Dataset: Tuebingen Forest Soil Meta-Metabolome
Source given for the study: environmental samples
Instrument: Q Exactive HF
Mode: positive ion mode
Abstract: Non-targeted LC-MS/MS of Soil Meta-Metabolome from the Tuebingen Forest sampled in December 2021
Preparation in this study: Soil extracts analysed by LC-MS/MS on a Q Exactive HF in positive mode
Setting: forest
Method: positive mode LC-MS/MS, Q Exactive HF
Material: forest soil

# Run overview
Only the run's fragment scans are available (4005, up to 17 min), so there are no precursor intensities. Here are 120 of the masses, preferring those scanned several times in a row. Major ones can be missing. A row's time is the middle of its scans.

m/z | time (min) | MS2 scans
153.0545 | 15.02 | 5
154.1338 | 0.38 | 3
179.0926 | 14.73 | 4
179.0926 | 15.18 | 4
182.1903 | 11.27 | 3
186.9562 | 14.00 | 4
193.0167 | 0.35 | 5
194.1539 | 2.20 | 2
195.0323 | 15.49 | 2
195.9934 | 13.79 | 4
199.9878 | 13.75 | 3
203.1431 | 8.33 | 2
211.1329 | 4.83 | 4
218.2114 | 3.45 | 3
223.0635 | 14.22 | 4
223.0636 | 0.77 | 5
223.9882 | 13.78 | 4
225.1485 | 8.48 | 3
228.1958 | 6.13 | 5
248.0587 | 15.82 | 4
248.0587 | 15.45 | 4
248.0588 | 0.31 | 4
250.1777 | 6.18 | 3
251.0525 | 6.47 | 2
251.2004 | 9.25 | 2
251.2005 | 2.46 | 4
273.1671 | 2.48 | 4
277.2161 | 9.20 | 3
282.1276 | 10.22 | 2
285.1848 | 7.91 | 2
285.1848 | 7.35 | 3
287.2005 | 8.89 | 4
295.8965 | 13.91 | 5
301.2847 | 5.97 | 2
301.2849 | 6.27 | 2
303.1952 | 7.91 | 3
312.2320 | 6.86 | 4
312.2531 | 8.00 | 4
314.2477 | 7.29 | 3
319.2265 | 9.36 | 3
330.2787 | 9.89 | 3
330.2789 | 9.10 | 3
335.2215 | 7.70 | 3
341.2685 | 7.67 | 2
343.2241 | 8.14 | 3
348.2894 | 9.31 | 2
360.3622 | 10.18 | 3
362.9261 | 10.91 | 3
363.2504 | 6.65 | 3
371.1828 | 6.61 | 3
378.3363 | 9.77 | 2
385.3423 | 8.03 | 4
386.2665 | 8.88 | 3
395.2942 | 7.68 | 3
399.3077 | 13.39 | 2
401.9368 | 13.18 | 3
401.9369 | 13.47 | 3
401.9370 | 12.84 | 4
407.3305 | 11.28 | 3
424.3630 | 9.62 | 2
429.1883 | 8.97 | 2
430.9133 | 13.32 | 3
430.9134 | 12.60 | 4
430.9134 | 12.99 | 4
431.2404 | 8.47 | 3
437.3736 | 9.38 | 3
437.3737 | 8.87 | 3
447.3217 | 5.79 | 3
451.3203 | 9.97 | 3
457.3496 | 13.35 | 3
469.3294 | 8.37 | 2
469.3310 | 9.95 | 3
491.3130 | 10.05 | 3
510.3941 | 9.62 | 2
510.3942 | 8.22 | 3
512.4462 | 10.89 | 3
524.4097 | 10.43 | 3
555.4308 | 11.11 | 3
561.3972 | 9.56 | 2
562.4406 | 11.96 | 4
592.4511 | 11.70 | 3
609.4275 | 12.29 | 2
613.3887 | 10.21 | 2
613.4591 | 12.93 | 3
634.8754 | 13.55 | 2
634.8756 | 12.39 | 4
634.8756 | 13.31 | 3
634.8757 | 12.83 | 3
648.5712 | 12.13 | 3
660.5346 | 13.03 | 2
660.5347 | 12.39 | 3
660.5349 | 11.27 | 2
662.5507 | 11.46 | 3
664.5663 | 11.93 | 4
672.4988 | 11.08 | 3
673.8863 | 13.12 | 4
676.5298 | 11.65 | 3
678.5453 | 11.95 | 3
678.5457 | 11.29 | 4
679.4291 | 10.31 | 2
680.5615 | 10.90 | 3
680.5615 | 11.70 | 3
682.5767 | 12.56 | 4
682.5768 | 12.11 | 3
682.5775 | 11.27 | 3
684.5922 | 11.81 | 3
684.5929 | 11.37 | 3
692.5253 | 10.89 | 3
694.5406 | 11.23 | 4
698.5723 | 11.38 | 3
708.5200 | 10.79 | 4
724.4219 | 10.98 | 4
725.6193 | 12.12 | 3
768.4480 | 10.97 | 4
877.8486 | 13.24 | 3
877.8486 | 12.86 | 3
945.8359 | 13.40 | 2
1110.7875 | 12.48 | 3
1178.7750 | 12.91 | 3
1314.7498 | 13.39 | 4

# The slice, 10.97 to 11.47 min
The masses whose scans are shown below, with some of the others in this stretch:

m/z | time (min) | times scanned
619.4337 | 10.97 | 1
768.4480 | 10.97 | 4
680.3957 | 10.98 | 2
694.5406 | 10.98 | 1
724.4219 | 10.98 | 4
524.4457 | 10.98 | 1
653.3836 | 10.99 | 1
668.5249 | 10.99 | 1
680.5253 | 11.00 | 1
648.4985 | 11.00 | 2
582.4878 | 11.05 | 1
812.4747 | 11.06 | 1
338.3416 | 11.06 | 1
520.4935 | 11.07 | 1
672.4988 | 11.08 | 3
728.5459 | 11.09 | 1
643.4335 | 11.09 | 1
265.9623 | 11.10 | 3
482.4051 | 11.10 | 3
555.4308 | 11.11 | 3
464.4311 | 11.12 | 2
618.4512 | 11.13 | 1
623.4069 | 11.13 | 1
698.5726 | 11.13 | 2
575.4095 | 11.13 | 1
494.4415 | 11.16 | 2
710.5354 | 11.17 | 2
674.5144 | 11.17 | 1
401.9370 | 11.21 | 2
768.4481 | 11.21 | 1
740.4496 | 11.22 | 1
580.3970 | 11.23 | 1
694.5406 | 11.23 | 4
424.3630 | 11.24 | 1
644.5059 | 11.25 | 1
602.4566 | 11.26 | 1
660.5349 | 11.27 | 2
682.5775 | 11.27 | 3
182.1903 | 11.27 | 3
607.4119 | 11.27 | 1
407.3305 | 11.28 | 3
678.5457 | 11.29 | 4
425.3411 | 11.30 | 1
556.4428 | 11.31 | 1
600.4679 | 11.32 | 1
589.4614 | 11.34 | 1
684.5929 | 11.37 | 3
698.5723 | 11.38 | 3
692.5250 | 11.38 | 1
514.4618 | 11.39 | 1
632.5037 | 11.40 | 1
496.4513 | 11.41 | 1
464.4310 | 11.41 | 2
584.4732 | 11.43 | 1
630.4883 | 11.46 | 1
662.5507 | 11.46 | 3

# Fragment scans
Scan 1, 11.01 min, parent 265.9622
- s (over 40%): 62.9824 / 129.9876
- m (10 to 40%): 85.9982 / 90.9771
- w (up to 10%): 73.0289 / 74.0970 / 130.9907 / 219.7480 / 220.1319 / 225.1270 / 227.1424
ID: Likely inorganic or metal-containing ion.

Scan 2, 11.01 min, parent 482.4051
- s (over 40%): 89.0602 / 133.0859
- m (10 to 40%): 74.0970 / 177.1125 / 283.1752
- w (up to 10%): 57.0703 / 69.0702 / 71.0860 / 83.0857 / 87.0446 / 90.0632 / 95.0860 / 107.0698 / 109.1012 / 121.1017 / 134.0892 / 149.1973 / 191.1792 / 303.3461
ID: Ion C25H56NO7+, likely [M+NH4]+ of C25H52O7; structure open. Class: Organooxygen compounds.
Structure candidates for C25H52O7 [M+NH4]+, most likely first:
CCCCCCCCCCCCCOCCOCCOCCOCCOCCOCCO (21%)
CCCCCCCCCCCC(C)OCCOCCOCCOCCOCCOCCO (in silico) (12%)
CC(C)CCCCCCCCCCOCCOCCOCCOCCOCCOCCO (3%)
not listed (64%)
Assigned peaks:
m/z 57.0703 C4H9+
m/z 283.1752 C12H27O7+

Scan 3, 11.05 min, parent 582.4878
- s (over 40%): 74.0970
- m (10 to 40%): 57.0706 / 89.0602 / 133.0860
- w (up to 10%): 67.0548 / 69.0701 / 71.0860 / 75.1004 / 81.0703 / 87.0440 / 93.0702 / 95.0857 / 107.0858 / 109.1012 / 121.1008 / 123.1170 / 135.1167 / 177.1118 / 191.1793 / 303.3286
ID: The ion is C38H64NO3+. Another ion of the same compound would help confirm this.
Assigned peaks:
m/z 57.0706 C4H9+
m/z 74.0970 C4H12N+
m/z 81.0703 C6H9+
m/z 95.0857 C7H11+
m/z 109.1012 C8H13+
m/z 191.1793 C14H23+

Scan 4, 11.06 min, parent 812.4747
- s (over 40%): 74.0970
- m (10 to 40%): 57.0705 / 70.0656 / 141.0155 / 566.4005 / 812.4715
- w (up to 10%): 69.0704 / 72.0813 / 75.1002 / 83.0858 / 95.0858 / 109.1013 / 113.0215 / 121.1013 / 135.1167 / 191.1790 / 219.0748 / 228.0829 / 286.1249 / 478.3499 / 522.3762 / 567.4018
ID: Fragments with one fitting formula: 74.0970 C4H12N+, 70.0656 C4H8N+, 69.0704 C5H9+.

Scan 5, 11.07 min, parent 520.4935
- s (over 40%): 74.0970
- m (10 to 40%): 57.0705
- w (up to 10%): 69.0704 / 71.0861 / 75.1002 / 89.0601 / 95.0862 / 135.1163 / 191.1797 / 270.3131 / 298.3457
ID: Fragments with one fitting formula: 89.0601 C4H9O2+, 74.0970 C4H12N+.

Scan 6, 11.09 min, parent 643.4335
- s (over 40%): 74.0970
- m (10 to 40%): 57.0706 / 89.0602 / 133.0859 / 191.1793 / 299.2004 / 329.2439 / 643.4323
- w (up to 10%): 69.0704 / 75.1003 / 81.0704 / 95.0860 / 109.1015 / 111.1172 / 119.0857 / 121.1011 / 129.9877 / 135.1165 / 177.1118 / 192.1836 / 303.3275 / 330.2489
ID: The ion is C40H60NaO5+. Another ion of the same compound would help confirm this.

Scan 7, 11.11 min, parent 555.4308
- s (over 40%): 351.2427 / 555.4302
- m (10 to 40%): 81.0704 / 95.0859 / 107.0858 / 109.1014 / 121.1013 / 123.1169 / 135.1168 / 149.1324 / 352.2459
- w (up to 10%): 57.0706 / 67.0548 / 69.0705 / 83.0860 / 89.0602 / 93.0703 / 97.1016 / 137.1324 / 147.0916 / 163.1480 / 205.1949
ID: Formula candidates: C38H55N2O+ 0.63. The first would be C38H54N2O as [M+H]+. If C38H55N2O+: assigned product ions: 351.2427 C23H31N2O+, 205.1949 C15H25+, 163.1480 C12H19+, 149.1324 C11H17+, 147.0916 C9H11N2+, 137.1324 C10H17+, 123.1169 C9H15+, 109.1014 C8H13+, 107.0858 C8H11+, 97.1016 C7H13+, 95.0859 C7H11+, 93.0703 C7H9+, 83.0860 C6H11+, 81.0704 C6H9+, 69.0705 C5H9+, 67.0548 C5H7+, 57.0706 C4H9+.

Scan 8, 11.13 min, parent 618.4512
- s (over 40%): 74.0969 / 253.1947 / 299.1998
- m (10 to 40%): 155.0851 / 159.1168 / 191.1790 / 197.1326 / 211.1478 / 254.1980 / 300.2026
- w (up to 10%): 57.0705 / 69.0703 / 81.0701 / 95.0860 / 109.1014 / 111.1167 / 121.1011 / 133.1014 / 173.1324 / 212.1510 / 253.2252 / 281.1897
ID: Ion formula probably C40H60NO4+.
Assigned peaks:
m/z 57.0705 C4H9+
m/z 69.0703 C5H9+
m/z 74.0969 C4H12N+
m/z 81.0701 C6H9+
m/z 95.0860 C7H11+
m/z 109.1014 C8H13+
m/z 111.1167 C8H15+
m/z 155.0851 C12H11+
m/z 159.1168 C12H15+
m/z 173.1324 C13H17+
m/z 191.1790 C14H23+
m/z 197.1326 C15H17+
m/z 211.1478 C16H19+
m/z 253.1947 C19H25+
m/z 281.1897 C20H25O+

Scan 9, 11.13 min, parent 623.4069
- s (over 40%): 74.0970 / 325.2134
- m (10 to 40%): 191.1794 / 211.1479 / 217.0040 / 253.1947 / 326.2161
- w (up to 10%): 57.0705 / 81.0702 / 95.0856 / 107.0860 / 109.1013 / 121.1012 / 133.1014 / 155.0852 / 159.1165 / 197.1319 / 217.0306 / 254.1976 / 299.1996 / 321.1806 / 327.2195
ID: The ion is C40H56NaO4+. Another ion of the same compound would help confirm this.
Assigned peaks:
m/z 57.0705 C4H9+
m/z 81.0702 C6H9+
m/z 95.0856 C7H11+
m/z 109.1013 C8H13+
m/z 155.0852 C12H11+
m/z 159.1165 C12H15+
m/z 191.1794 C14H23+
m/z 211.1479 C16H19+
m/z 253.1947 C19H25+
m/z 325.2134 C20H30NaO2+

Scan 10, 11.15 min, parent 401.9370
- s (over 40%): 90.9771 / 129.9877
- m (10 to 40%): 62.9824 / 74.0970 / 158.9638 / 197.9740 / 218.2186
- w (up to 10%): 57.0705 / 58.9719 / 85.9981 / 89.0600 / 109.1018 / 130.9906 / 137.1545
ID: Likely inorganic or metal-containing ion.

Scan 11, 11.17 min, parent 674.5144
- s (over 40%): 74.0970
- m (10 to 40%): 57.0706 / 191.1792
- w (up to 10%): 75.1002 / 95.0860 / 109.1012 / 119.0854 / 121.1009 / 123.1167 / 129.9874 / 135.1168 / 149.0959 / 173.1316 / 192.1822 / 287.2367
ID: Formula candidates: C44H68NO4+ 0.57. If C44H68NO4+: fragment formulas: 287.2367 C20H31O+, 191.1792 C14H23+, 95.0860 C7H11+, 74.0970 C4H12N+, 57.0706 C4H9+.

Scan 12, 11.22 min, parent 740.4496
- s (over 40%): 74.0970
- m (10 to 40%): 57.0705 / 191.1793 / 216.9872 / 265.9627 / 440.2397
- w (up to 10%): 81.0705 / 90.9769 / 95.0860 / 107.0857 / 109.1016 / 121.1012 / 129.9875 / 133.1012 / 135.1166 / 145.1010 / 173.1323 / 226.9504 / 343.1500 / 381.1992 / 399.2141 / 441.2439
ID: Fragments with one fitting formula: 173.1323 C13H17+, 109.1016 C8H13+, 107.0857 C8H11+, 95.0860 C7H11+, 74.0970 C4H12N+.

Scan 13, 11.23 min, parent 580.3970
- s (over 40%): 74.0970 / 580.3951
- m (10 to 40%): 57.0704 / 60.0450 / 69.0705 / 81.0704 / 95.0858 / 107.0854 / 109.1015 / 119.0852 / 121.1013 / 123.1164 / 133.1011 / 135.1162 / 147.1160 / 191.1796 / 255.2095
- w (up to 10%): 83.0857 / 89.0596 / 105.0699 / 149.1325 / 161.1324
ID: Fragments with one fitting formula: 161.1324 C12H17+, 149.1325 C11H17+, 109.1015 C8H13+, 107.0854 C8H11+, 105.0699 C8H9+, 95.0858 C7H11+, 89.0596 C4H9O2+, 83.0857 C6H11+, 81.0704 C6H9+, 74.0970 C4H12N+, 57.0704 C4H9+.

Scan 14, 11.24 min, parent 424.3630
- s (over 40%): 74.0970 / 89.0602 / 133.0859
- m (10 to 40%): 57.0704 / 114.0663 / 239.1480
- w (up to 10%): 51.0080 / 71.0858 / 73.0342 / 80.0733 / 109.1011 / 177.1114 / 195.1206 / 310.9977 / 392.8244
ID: The ion is C22H50NO6+. Class: Organooxygen compounds.
Assigned peaks:
m/z 57.0704 C4H9+
m/z 71.0858 C5H11+
m/z 109.1011 C8H13+

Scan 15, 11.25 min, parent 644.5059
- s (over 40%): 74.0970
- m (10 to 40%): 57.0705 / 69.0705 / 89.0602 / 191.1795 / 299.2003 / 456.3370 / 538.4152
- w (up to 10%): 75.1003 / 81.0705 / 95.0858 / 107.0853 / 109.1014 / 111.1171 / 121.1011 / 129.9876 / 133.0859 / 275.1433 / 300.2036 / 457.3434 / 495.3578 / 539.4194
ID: Fragments with one fitting formula: 89.0602 C4H9O2+. Often a marker: 89.0602 (polyethylene glycol unit); isomers are possible.

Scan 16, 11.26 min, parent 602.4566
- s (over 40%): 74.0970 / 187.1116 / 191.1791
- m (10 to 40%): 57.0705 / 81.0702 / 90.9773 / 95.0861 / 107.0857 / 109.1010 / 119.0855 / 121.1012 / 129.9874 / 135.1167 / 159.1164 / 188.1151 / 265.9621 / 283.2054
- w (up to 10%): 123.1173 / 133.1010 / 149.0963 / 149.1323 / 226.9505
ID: Fragments with one fitting formula: 149.1323 C11H17+, 149.0963 C10H13O+, 123.1173 C9H15+, 119.0855 C9H11+, 109.1010 C8H13+, 107.0857 C8H11+, 95.0861 C7H11+, 81.0702 C6H9+.

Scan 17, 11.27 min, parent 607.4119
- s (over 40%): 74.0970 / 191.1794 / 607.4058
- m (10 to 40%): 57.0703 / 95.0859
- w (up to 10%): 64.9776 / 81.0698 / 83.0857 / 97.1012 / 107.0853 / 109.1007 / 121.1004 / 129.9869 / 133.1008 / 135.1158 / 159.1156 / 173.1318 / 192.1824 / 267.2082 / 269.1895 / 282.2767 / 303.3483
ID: Fragments with one fitting formula: 107.0853 C8H11+, 97.1012 C7H13+, 95.0859 C7H11+, 83.0857 C6H11+, 81.0698 C6H9+, 57.0703 C4H9+.

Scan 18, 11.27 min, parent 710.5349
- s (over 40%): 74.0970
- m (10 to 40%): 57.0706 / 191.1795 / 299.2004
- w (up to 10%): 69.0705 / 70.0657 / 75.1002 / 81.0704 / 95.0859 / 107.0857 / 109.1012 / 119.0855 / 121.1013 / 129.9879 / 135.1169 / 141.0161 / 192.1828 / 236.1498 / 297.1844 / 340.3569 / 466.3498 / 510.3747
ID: Ion formula probably C44H72NO6+.
Assigned peaks:
m/z 57.0706 C4H9+
m/z 69.0705 C5H9+
m/z 81.0704 C6H9+
m/z 95.0859 C7H11+
m/z 107.0857 C8H11+
m/z 109.1012 C8H13+
m/z 191.1795 C14H23+
m/z 236.1498 C10H22NO5+
m/z 299.2004 C20H27O2+

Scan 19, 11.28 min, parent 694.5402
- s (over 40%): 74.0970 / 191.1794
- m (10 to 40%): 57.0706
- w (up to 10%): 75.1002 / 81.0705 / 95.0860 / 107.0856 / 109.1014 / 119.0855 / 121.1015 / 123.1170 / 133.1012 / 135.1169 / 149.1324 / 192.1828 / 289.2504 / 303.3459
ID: Ion formula probably C44H72NO5+.
Assigned peaks:
m/z 57.0706 C4H9+
m/z 74.0970 C4H12N+
m/z 81.0705 C6H9+
m/z 95.0860 C7H11+
m/z 109.1014 C8H13+
m/z 191.1794 C14H23+

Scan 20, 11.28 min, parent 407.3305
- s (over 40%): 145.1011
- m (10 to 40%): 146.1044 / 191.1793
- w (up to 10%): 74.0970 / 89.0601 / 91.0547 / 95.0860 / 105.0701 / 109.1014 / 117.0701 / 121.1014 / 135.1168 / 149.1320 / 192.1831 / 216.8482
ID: Ion formula probably C29H43O+. Another ion of the same compound would help confirm this.
Assigned peaks:
m/z 95.0860 C7H11+
m/z 117.0701 C9H9+
m/z 145.1011 C11H13+
m/z 191.1793 C14H23+

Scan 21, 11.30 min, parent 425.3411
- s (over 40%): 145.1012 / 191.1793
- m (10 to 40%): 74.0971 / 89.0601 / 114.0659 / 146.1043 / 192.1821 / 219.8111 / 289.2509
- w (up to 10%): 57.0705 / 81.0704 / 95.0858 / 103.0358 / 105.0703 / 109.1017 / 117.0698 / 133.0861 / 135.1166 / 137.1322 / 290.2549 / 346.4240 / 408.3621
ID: Ion formula probably C29H45O2+.
Assigned peaks:
m/z 57.0705 C4H9+
m/z 81.0704 C6H9+
m/z 95.0858 C7H11+
m/z 105.0703 C8H9+
m/z 109.1017 C8H13+
m/z 117.0698 C9H9+
m/z 137.1322 C10H17+
m/z 145.1012 C11H13+
m/z 191.1793 C14H23+

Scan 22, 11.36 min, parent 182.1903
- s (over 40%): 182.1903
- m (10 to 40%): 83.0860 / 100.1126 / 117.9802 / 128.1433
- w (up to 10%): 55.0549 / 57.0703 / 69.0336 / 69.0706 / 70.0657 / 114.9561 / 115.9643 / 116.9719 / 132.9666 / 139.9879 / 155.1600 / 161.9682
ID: The ion is C12H24N+. Class: Organonitrogen compounds.
Assigned peaks:
m/z 55.0549 C4H7+
m/z 57.0703 C4H9+
m/z 69.0706 C5H9+
m/z 70.0657 C4H8N+
m/z 83.0860 C6H11+
m/z 100.1126 C6H14N+
m/z 128.1433 C8H18N+
m/z 182.1903 C12H24N+ precursor

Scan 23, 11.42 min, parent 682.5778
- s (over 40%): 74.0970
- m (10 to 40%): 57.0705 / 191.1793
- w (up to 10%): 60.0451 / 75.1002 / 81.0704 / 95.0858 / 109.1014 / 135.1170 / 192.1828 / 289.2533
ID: Fragments with one fitting formula: 74.0970 C4H12N+. Formula candidates: C44H76NO4+ 0.36.

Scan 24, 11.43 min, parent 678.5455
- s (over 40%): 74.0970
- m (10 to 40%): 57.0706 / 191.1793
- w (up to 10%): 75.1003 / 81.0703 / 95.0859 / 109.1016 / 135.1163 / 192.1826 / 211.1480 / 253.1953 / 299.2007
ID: Formula candidates: C44H72NO4+ 0.81. If C44H72NO4+: peaks explained: 299.2007 C20H27O2+, 253.1953 C19H25+, 191.1793 C14H23+, 95.0859 C7H11+, 74.0970 C4H12N+, 57.0706 C4H9+.

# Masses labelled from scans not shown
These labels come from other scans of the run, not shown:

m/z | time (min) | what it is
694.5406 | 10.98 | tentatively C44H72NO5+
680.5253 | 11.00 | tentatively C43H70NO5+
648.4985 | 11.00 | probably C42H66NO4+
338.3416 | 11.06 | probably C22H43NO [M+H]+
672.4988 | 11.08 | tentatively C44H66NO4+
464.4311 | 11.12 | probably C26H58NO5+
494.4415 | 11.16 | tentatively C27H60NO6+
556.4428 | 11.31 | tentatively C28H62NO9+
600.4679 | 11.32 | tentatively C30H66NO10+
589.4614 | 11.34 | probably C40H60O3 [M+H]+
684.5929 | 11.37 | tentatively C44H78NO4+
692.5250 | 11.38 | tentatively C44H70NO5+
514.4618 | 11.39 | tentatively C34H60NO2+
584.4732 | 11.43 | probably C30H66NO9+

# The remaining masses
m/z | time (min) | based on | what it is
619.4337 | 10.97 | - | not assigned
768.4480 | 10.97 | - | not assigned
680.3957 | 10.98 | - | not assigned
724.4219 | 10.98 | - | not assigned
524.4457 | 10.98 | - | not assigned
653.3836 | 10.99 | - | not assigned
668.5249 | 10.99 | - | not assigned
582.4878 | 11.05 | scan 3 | probably C38H64NO3+
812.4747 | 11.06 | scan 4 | not assigned
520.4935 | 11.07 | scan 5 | not assigned
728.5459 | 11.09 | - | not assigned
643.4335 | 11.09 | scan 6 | probably C40H60NaO5+
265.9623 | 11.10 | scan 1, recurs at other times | probably an inorganic or metal-containing ion (perhaps background, or a peak's tail)
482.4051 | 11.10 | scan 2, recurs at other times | probably C25H52O7 [M+NH4]+ (perhaps background, or a peak's tail)
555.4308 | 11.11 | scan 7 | not assigned
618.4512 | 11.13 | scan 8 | tentatively C40H60NO4+
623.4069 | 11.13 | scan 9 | probably C40H56NaO4+
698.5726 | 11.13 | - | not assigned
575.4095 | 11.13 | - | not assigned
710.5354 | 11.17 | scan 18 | tentatively C44H72NO6+
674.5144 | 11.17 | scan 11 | not assigned
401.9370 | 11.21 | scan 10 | probably an inorganic or metal-containing ion
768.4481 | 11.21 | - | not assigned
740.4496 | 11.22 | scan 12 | not assigned
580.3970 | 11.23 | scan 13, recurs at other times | not assigned (perhaps background, or a peak's tail)
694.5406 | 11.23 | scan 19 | tentatively C44H72NO5+
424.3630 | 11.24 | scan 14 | C22H50NO6+
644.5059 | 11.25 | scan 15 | not assigned
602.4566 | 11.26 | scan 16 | not assigned
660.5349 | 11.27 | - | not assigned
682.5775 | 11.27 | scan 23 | not assigned
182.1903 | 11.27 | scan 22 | C12H24N+
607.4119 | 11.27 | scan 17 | not assigned
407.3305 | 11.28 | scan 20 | tentatively C29H43O+
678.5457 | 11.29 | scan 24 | not assigned
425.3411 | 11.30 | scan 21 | tentatively C29H45O2+
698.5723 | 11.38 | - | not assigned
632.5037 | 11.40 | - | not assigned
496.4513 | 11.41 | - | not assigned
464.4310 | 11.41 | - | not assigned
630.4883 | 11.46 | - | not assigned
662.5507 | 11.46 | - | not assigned